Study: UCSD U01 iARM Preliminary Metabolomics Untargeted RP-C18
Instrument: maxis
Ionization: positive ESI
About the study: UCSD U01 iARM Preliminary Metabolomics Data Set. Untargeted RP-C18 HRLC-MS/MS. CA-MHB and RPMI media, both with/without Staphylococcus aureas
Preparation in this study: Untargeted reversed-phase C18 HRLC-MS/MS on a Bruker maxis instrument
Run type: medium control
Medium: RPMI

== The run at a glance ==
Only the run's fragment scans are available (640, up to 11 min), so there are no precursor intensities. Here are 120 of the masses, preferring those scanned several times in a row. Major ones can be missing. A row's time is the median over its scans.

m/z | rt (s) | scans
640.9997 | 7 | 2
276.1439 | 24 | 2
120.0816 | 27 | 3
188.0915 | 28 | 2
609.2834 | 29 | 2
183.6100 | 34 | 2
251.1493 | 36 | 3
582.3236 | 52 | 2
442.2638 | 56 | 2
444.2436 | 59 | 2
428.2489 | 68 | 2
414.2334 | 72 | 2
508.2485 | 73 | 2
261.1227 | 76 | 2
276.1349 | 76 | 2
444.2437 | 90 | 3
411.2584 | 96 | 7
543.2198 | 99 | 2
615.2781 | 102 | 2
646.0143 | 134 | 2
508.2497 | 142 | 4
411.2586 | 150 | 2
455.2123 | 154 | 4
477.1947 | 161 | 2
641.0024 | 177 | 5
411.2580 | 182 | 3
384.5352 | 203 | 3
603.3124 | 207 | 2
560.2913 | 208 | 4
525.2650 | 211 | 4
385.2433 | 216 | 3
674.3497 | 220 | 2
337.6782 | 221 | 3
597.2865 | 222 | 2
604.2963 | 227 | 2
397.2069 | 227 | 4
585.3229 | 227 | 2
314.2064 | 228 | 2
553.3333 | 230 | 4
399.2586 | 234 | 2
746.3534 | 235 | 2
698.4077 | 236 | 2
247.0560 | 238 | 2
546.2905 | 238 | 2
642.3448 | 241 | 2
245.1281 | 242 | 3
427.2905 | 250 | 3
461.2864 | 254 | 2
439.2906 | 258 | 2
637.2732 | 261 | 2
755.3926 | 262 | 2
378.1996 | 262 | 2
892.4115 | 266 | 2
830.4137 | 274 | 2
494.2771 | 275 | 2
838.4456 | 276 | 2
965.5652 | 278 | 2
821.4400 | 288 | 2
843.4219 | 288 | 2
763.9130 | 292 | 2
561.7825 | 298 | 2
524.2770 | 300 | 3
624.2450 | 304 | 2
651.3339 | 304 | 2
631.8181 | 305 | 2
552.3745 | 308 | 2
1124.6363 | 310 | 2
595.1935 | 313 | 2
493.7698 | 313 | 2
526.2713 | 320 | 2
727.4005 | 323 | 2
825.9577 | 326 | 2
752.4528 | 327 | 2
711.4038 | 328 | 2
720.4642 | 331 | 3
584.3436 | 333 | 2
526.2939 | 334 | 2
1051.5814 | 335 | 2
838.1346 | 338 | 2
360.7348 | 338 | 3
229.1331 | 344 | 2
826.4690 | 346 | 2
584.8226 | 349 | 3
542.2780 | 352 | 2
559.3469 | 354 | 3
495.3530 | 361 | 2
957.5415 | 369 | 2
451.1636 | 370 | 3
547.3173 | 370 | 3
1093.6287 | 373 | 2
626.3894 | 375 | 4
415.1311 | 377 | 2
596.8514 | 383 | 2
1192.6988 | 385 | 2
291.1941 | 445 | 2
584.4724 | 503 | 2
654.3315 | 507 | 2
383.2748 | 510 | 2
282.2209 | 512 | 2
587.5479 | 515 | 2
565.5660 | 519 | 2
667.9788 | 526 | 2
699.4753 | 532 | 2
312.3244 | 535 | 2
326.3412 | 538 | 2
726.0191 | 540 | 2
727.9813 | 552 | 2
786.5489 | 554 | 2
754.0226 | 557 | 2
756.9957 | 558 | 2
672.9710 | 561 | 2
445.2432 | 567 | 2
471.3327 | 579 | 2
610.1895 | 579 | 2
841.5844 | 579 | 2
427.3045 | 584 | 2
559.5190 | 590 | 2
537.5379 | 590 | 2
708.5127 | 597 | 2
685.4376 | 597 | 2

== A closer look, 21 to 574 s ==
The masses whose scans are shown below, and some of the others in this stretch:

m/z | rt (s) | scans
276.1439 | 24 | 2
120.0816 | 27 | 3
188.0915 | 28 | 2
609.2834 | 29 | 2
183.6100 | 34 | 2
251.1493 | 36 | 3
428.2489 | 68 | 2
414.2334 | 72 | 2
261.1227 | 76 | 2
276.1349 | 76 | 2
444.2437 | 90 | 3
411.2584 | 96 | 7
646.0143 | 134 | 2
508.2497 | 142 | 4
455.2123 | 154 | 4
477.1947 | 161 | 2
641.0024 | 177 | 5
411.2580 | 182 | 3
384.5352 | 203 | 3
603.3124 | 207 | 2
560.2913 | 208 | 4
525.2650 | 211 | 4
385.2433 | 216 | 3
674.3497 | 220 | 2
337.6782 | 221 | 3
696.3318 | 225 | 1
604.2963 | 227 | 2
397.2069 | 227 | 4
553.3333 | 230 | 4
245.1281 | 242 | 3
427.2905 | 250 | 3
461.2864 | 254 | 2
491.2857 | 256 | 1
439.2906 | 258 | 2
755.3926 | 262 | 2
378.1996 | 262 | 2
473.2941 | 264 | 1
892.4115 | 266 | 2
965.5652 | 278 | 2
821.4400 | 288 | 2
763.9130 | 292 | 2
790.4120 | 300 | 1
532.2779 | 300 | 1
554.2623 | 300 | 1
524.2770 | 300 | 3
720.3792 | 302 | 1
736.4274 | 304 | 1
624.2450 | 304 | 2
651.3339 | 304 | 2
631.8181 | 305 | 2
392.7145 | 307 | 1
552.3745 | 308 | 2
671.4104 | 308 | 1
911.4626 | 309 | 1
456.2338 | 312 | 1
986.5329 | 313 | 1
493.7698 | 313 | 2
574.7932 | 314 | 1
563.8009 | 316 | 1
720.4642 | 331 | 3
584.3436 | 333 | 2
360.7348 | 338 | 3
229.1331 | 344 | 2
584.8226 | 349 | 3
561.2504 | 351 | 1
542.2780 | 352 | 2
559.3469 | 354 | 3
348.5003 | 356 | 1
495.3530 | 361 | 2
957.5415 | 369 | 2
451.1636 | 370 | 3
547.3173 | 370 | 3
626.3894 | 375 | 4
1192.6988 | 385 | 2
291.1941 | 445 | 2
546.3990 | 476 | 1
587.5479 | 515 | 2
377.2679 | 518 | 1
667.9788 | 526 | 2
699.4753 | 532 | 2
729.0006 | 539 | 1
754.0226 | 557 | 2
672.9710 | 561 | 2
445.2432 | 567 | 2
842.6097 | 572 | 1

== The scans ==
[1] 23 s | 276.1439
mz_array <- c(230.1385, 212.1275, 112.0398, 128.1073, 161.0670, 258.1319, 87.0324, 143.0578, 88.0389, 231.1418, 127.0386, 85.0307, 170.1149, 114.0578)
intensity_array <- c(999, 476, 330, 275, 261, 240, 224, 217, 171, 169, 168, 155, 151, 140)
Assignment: Fragments: 258.1319 C12H20NO5+, 230.1385 C11H20NO4+, 212.1275 C11H18NO3+, 128.1073 C7H14NO+, 112.0398 C5H6NO2+, 88.0389 C3H6NO2+. The ion is C12H22NO6+.
Possible structures for C12H23NO7 [M+H-H2O]+ (probability): CC(C)CC(NCC(=O)C(O)C(O)C(O)CO)C(=O)O (17%) | CC(C)CC(NC(C=O)C(O)C(O)C(O)CO)C(=O)O (16%) | other (67%)

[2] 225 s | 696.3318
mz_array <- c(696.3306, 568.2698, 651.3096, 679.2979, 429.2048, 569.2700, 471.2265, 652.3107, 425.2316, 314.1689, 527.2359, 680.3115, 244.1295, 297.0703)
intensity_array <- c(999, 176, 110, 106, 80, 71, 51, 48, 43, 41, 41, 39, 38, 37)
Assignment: Ion C32H47N7NaO9+, likely [M+Na]+ of C32H47N7O9; structure open. This ion alone may not settle the call.

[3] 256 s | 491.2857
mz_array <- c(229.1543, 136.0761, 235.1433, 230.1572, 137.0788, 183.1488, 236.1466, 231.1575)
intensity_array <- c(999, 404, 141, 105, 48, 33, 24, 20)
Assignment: Fragments: 229.1543 C11H21N2O3+, 136.0761 C8H10NO+. The ion is C25H39N4O6+.

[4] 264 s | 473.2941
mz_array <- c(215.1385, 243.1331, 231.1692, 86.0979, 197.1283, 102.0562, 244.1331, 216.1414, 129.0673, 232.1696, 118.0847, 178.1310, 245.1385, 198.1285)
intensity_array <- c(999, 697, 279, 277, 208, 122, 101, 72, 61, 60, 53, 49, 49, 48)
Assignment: Ion C22H41N4O7+, likely [M+H]+ of C22H40N4O7; structure open.

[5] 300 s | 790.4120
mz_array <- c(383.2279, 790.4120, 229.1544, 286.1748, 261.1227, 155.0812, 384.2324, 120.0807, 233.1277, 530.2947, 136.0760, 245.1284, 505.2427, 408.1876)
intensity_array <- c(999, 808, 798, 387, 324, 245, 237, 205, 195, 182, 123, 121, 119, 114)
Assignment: Assigned product ions: 245.1284 C14H17N2O2+, 229.1544 C11H21N2O3+, 155.0812 C7H11N2O2+, 136.0760 C8H10NO+, 120.0807 C8H10N+. [M+H]+ of C41H55N7O9; probably CCC(C)C(NC(=O)C1CCCN1C(=O)CNC(=O)C1CCCN1C(=O)C(Cc1ccccc1)NC(=O)C1CCCN1C(=O)C(N)Cc1ccc(O)cc1)C(=O)O or a near isomer.

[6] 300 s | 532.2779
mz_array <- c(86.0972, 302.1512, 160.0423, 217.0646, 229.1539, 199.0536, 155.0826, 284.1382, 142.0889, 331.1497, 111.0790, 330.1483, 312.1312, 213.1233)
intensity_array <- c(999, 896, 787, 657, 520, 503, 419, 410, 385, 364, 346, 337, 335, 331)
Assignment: By mass alone: 86.0972 C5H12N+. Often a marker: 86.0972 (leucine or isoleucine immonium); isomers are possible. No formula scored well. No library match.

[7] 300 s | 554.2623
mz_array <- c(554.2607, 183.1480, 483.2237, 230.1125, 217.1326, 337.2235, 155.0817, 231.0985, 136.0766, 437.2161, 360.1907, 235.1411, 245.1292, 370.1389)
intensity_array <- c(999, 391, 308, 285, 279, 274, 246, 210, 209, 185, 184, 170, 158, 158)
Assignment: No formula scored well. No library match.

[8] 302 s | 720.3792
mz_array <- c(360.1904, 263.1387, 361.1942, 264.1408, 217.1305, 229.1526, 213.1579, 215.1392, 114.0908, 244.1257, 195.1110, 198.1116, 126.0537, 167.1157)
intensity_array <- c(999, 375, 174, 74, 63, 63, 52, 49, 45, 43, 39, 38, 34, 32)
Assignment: Tentative composition C35H54N5O11+.

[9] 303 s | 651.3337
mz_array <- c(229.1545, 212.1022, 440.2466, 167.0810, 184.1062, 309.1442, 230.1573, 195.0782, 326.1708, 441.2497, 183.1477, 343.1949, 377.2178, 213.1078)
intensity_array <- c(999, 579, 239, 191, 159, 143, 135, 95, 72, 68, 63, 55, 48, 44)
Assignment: Ion C30H47N6O10+, likely [M+H]+ of C30H46N6O10; structure open. This scan alone may not settle the call.

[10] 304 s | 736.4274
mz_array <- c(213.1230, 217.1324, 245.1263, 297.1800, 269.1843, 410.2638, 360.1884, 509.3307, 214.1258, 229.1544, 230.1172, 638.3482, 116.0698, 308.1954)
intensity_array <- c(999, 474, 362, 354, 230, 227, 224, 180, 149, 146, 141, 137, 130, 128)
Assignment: By mass alone: 116.0698 C5H10NO2+. No formula scored well. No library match.

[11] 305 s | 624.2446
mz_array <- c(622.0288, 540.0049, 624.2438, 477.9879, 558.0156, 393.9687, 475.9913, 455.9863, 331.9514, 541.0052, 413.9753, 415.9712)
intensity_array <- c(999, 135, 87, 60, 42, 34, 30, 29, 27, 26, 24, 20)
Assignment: The ion is C29H39N5NaO7S+. This ion alone may not settle the call. Much of the strong signal is not assigned to this ion.

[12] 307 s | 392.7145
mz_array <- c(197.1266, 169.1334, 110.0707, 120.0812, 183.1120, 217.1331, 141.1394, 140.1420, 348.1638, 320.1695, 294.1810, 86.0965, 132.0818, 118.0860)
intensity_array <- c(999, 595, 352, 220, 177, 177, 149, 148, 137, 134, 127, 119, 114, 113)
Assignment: By mass alone: 141.1394 C8H17N2+, 118.0860 C5H12NO2+, 86.0965 C5H12N+. No formula scored well. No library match.

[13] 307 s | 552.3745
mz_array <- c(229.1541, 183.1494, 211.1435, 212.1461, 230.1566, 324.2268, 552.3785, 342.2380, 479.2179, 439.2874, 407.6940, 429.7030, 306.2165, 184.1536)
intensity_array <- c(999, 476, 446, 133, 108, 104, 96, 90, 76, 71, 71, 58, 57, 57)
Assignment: Ion C28H50N5O6+, likely [M+H]+ of C28H49N5O6; structure open.
Possible structures for C28H49N5O6 [M+H]+ (probability): CCC(C)C(N)C(=O)N1CCCC1C(=O)NC(C(=O)N1CCCC1C(=O)NC(C(=O)O)C(C)CC)C(C)CC (in silico) (16%) | CC(C)CC(N)C(=O)N1CCCC1C(=O)NC(CC(C)C)C(=O)N1CCCC1C(=O)NC(CC(C)C)C(=O)O (7%) | other (77%)

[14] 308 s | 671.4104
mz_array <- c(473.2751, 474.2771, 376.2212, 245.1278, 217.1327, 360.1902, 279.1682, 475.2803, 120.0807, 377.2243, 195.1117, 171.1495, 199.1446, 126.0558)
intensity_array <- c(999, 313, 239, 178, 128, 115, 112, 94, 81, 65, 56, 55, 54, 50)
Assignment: Fragments: 199.1446 C10H19N2O2+, 171.1495 C9H19N2O+, 126.0558 C6H8NO2+, 120.0807 C8H10N+. Tentatively CC(C)CC(NC(=O)C(Cc1ccccc1)NC(=O)C1CCCN1C(=O)C1CCCN1C(=O)C(NC(=O)C(N)C(C)C)C(C)C)C(=O)O or a related isomer (C35H54N6O7, [M+H]+). Likely class: Polypeptides.

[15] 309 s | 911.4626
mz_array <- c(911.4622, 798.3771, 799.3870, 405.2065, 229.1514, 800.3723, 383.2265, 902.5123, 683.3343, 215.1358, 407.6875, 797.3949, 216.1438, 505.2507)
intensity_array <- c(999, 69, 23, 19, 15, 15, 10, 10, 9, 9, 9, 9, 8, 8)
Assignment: Ion C46H64N8NaO10+, likely [M+Na]+ of C46H64N8O10; structure open. This ion alone may not settle the call.

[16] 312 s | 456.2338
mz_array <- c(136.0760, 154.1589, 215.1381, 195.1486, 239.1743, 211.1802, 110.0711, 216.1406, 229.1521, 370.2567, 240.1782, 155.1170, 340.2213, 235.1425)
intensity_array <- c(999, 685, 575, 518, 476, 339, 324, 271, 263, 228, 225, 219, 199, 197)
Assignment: By mass alone: 154.1589 C10H20N+. No formula scored well. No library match.

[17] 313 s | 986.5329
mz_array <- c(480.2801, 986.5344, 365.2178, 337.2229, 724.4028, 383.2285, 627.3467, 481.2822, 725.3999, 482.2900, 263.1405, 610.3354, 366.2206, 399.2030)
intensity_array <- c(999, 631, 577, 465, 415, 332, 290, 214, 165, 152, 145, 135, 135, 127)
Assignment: Tentatively CCC(C)C(NC(=O)C1CCCN1C(=O)CNC(=O)C1CCCN1C(=O)C(Cc1ccccc1)NC(=O)C1CCCN1C(=O)C(Cc1ccc(O)cc1)NC(=O)C(N)C(C)C)C(=O)N1CCCC1C(=O)O or a related isomer (C51H71N9O11, [M+H]+).

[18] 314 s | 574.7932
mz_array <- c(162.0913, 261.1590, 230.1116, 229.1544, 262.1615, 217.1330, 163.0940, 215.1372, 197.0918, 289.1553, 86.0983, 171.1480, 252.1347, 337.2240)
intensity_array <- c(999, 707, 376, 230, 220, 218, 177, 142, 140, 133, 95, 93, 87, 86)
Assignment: By mass alone: 86.0983 C5H12N+. No formula scored well. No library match.

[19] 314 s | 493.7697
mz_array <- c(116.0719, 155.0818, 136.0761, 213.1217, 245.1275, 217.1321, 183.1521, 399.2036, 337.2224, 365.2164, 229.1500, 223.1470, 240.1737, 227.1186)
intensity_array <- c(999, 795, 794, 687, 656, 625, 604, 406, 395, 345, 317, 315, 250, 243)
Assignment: By mass alone: 116.0719 C5H10NO2+. No formula scored well. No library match.

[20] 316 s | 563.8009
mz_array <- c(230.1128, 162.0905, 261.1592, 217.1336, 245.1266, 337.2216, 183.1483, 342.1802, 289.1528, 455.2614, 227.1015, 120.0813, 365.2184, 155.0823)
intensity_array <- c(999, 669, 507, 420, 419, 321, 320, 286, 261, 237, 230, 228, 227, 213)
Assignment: No formula scored well. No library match.

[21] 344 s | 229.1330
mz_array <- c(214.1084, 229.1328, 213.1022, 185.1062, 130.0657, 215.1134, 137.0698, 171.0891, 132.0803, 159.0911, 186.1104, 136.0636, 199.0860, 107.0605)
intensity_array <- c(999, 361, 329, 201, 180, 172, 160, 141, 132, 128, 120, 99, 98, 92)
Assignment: Assigned product ions: 213.1022 C13H13N2O+, 185.1062 C12H13N2+, 130.0657 C9H8N+. The ion is C14H17N2O+.

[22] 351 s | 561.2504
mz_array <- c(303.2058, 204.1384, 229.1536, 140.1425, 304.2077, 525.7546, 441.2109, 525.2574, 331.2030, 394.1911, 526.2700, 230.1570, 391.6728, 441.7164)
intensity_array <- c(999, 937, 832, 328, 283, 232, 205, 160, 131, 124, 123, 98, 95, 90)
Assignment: Formula C33H34F2N2O4 ([M+H]+), rings plus double bonds: 17. No structure assigned.

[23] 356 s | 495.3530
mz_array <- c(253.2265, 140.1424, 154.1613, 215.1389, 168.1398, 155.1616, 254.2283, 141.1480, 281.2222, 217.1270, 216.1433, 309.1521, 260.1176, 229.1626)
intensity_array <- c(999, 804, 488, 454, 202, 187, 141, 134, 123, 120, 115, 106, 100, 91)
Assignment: By mass alone: 154.1613 C10H20N+, 140.1424 C9H18N+. No formula scored well. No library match.

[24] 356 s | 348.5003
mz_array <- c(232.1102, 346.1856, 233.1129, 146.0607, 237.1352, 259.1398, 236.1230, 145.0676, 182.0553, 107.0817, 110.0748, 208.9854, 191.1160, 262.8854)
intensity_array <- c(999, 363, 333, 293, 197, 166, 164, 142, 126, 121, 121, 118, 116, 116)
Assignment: No formula scored well. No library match.

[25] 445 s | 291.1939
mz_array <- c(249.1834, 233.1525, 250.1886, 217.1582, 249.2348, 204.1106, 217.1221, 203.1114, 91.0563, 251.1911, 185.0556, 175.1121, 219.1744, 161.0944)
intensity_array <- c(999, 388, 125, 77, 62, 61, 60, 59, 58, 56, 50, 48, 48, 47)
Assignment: The ion is C18H27O3+.
Possible structures (probability): COC(=O)CC(O)c1cc(C(C)(C)C)c(O)c(C(C)(C)C)c1 as [M+H-H2O]+ (8%) | 1-(3,5-ditert-butyl-4-hydroxyphenyl)butane-1,3-dione, CC(=O)CC(=O)c1cc(C(C)(C)C)c(O)c(C(C)(C)C)c1 as [M+H]+ (5%) | other (87%)

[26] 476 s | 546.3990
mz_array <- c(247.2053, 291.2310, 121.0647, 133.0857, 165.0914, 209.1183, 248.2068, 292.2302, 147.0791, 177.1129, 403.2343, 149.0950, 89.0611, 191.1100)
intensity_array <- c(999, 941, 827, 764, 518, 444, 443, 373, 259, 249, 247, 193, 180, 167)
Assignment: The ion is C29H56NO8+.

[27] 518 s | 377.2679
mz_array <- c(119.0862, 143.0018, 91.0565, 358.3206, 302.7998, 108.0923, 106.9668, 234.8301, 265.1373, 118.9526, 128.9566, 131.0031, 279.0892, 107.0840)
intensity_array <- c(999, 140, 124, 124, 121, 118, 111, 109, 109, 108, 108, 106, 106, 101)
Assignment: Tentative composition C23H37O4+. Much of the strong signal is not assigned to this ion.

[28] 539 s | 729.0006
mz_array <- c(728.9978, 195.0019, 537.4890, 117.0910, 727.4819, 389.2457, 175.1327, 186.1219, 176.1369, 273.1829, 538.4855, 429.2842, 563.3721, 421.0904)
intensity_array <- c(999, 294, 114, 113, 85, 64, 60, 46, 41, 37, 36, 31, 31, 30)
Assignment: No formula scored well. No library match.

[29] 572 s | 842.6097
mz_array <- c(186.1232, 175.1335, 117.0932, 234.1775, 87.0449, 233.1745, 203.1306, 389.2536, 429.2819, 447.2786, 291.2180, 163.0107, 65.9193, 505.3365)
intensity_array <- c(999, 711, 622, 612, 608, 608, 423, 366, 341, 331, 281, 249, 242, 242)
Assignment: By mass alone: 117.0932 C6H13O2+, 87.0449 C4H7O2+. No formula scored well. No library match.

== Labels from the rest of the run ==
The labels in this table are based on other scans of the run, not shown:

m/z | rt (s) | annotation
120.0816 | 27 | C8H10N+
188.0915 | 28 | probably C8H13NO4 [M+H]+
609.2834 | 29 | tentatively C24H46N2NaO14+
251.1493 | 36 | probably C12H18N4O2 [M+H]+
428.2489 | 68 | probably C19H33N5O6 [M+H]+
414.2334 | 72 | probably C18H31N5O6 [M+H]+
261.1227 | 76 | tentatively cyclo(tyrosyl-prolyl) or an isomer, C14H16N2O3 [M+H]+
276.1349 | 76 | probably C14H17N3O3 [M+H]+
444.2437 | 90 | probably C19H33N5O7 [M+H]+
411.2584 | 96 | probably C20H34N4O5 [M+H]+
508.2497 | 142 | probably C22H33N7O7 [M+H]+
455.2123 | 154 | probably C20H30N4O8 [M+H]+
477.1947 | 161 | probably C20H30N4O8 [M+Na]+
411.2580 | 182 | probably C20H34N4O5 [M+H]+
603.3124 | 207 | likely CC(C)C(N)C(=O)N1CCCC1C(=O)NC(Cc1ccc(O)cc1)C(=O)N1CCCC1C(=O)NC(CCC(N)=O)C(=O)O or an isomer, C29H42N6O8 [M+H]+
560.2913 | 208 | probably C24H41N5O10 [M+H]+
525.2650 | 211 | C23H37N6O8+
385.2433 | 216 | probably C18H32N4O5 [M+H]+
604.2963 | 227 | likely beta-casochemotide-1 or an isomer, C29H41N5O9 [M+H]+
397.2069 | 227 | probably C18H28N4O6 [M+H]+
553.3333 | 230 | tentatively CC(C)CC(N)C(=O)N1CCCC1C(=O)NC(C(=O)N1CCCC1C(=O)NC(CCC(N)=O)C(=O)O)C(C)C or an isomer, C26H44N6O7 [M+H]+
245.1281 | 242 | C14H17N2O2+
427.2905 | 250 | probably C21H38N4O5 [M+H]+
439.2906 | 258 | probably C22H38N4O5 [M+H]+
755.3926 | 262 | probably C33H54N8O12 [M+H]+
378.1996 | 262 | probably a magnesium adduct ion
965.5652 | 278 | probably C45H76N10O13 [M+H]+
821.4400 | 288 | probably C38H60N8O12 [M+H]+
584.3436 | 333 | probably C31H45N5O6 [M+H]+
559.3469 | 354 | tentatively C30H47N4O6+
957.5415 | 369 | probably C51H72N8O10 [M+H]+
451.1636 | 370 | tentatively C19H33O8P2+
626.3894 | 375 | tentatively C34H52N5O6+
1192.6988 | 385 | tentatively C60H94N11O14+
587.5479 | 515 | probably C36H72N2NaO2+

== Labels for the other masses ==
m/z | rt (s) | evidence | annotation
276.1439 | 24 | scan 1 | C12H22NO6+
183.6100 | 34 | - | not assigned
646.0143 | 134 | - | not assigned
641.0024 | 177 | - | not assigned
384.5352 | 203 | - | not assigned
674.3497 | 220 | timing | probably [M+H]+ of the molecule that gives 696.3318 (C32H47N7O9)
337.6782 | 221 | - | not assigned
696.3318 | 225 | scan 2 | probably C32H47N7O9 [M+Na]+
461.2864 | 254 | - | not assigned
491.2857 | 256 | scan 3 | C25H39N4O6+
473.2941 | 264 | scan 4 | probably C22H40N4O7 [M+H]+
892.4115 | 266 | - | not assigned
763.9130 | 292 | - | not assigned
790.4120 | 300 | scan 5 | likely CCC(C)C(NC(=O)C1CCCN1C(=O)CNC(=O)C1CCCN1C(=O)C(Cc1ccccc1)NC(=O)C1CCCN1C(=O)C(N)Cc1ccc(O)cc1)C(=O)O or an isomer, C41H55N7O9 [M+H]+
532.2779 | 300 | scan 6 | not assigned
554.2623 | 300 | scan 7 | not assigned
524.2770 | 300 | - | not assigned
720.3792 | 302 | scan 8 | tentatively C35H54N5O11+
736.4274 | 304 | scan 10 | not assigned
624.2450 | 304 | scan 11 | probably C29H39N5NaO7S+ (the spectrum may be mixed)
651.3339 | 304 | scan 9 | probably C30H46N6O10 [M+H]+
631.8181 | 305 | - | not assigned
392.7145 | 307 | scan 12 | not assigned
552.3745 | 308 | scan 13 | probably C28H49N5O6 [M+H]+
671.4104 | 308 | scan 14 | tentatively CC(C)CC(NC(=O)C(Cc1ccccc1)NC(=O)C1CCCN1C(=O)C1CCCN1C(=O)C(NC(=O)C(N)C(C)C)C(C)C)C(=O)O or an isomer, C35H54N6O7 [M+H]+
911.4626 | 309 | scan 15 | probably C46H64N8O10 [M+Na]+
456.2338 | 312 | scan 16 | not assigned
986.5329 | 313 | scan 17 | tentatively CCC(C)C(NC(=O)C1CCCN1C(=O)CNC(=O)C1CCCN1C(=O)C(Cc1ccccc1)NC(=O)C1CCCN1C(=O)C(Cc1ccc(O)cc1)NC(=O)C(N)C(C)C)C(=O)N1CCCC1C(=O)O or an isomer, C51H71N9O11 [M+H]+
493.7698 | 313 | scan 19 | not assigned
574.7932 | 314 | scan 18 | not assigned
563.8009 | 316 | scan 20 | not assigned
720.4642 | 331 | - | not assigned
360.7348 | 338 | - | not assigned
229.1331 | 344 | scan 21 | C14H17N2O+
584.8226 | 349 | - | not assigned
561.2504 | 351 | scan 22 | probably C33H34F2N2O4 [M+H]+
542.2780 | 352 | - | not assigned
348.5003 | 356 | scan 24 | not assigned
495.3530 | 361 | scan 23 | not assigned
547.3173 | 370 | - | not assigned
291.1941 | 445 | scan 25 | C18H27O3+
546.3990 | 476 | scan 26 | C29H56NO8+
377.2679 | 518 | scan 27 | tentatively C23H37O4+ (the spectrum may be mixed)
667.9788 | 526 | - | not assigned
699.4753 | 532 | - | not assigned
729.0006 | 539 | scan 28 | not assigned
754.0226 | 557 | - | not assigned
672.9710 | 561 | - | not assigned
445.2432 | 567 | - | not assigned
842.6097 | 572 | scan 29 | not assigned

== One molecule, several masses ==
- At 225 s, 2 masses probably come from one molecule, C32H47N7O9: 696.3318 [M+Na]+ and 674.3497 [M+H]+.